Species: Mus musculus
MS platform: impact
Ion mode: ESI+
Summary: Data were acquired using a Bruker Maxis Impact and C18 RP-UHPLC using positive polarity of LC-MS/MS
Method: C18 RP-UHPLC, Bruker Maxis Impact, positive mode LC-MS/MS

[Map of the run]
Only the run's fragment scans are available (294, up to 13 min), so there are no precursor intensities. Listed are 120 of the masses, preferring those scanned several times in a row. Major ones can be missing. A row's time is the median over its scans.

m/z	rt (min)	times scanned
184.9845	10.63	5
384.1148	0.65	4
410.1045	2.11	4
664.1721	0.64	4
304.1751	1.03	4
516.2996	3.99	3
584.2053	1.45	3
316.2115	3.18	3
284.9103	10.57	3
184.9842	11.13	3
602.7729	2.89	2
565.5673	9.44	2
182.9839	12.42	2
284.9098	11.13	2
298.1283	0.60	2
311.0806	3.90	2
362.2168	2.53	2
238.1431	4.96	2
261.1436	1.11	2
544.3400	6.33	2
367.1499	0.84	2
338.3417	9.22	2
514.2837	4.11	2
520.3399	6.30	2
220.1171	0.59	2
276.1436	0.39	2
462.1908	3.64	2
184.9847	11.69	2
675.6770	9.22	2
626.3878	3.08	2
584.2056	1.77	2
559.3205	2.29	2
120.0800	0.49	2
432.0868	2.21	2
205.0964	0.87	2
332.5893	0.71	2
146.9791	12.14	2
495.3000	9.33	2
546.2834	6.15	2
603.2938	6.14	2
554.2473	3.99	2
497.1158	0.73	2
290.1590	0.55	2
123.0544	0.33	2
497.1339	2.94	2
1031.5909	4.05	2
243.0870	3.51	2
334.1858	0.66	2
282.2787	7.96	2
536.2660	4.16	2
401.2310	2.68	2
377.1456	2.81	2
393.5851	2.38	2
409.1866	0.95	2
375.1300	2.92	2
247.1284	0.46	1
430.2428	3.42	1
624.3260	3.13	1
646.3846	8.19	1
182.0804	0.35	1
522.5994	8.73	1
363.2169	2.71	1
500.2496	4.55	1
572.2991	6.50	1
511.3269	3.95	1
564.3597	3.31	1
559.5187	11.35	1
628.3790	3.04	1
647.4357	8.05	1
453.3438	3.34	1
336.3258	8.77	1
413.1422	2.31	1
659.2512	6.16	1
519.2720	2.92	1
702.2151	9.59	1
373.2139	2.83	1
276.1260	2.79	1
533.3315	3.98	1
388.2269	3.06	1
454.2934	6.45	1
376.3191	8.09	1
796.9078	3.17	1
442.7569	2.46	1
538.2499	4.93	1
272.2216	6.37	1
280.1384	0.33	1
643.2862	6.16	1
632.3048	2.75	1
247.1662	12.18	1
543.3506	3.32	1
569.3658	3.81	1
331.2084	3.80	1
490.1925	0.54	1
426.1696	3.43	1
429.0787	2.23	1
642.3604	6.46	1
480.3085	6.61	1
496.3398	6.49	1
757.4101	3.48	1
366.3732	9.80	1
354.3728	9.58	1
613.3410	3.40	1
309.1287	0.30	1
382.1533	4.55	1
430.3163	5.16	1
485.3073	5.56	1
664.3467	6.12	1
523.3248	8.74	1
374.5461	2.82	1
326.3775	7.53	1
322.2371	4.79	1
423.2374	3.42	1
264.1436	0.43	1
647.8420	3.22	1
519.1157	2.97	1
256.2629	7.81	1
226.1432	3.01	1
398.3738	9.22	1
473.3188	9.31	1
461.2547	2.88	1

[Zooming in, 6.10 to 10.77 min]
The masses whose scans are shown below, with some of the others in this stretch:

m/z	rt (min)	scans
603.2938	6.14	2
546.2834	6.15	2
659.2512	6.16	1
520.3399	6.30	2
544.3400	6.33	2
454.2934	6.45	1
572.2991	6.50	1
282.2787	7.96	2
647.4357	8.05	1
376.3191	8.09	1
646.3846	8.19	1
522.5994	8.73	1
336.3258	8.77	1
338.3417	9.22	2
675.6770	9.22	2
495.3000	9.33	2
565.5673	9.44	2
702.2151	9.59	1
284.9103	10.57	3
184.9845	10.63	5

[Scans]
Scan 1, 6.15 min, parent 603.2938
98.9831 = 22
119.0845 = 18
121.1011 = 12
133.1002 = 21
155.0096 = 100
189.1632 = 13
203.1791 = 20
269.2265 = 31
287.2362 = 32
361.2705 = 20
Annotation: Ion formula probably C29H48O11P+. Estimated probability 0.73.
Peak assignments: 98.9831 H4O4P+; 119.0845 C9H11+; 121.1011 C9H13+; 133.1002 C10H13+; 155.0096 C3H8O5P+; 189.1632 C14H21+; 203.1791 C15H23+; 287.2362 C20H31O+; 361.2705 C23H37O3+

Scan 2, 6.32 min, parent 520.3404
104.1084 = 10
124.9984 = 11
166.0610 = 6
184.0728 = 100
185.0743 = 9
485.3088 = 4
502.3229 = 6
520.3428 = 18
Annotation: Ion C26H51NO7P+, likely [M+H]+ of C26H50NO7P; structure open. Estimated probability 0.98. Class: Glycerophospholipids.
Peak assignments: 124.9984 C2H6O4P+; 166.0610 C5H13NO3P+; 184.0728 C5H15NO4P+; 520.3428 precursor

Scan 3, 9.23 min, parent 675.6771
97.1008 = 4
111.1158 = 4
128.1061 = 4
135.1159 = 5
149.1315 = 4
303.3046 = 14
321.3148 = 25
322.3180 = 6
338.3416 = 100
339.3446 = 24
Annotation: Composition C44H87N2O2+; not identified further.

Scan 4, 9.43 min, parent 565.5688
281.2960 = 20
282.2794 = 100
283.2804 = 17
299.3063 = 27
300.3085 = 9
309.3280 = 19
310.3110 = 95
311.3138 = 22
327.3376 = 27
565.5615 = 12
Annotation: Ion formula probably C36H73N2O2+. The call may need more than this one scan.

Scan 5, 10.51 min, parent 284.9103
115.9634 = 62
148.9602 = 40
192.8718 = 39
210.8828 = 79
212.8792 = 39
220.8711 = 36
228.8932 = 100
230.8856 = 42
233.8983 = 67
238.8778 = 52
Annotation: Reads as inorganic or metal-containing ion. Estimated probability 0.80.

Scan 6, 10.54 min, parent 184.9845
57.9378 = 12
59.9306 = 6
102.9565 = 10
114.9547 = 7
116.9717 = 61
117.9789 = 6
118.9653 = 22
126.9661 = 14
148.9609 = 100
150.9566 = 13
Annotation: Reads as inorganic or metal-containing ion. Estimated probability 0.80.

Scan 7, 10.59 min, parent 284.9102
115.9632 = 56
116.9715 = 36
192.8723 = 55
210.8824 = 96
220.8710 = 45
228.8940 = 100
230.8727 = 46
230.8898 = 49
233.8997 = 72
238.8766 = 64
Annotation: Reads as inorganic or metal-containing ion. Estimated probability 0.80.

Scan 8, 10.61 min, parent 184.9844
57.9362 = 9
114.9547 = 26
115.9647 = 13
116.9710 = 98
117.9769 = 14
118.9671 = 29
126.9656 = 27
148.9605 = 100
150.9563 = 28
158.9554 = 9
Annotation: Reads as inorganic or metal-containing ion. Estimated probability 0.80.

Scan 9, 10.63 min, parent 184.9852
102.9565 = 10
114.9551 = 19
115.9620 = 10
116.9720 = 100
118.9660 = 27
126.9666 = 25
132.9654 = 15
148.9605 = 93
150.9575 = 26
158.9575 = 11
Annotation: Reads as inorganic or metal-containing ion. Estimated probability 0.80.

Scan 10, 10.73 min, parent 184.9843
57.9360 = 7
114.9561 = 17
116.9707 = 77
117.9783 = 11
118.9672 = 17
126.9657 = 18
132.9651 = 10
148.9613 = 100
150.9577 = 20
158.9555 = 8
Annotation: Reads as inorganic or metal-containing ion. Estimated probability 0.80.

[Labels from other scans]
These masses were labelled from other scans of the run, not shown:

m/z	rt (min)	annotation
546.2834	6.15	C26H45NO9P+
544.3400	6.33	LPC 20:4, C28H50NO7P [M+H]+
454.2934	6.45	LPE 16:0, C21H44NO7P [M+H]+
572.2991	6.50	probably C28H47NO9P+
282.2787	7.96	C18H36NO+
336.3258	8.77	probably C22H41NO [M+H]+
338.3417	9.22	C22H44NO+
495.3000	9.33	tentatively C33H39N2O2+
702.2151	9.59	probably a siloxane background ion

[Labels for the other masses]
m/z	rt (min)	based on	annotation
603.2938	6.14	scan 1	tentatively C29H48O11P+
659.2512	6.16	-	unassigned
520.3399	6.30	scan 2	probably C26H50NO7P [M+H]+
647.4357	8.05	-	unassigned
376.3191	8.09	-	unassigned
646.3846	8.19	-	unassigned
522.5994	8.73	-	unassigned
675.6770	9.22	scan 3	probably C44H87N2O2+
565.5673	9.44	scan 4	tentatively C36H73N2O2+
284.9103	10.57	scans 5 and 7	probably an inorganic or metal-containing ion
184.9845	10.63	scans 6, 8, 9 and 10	probably an inorganic or metal-containing ion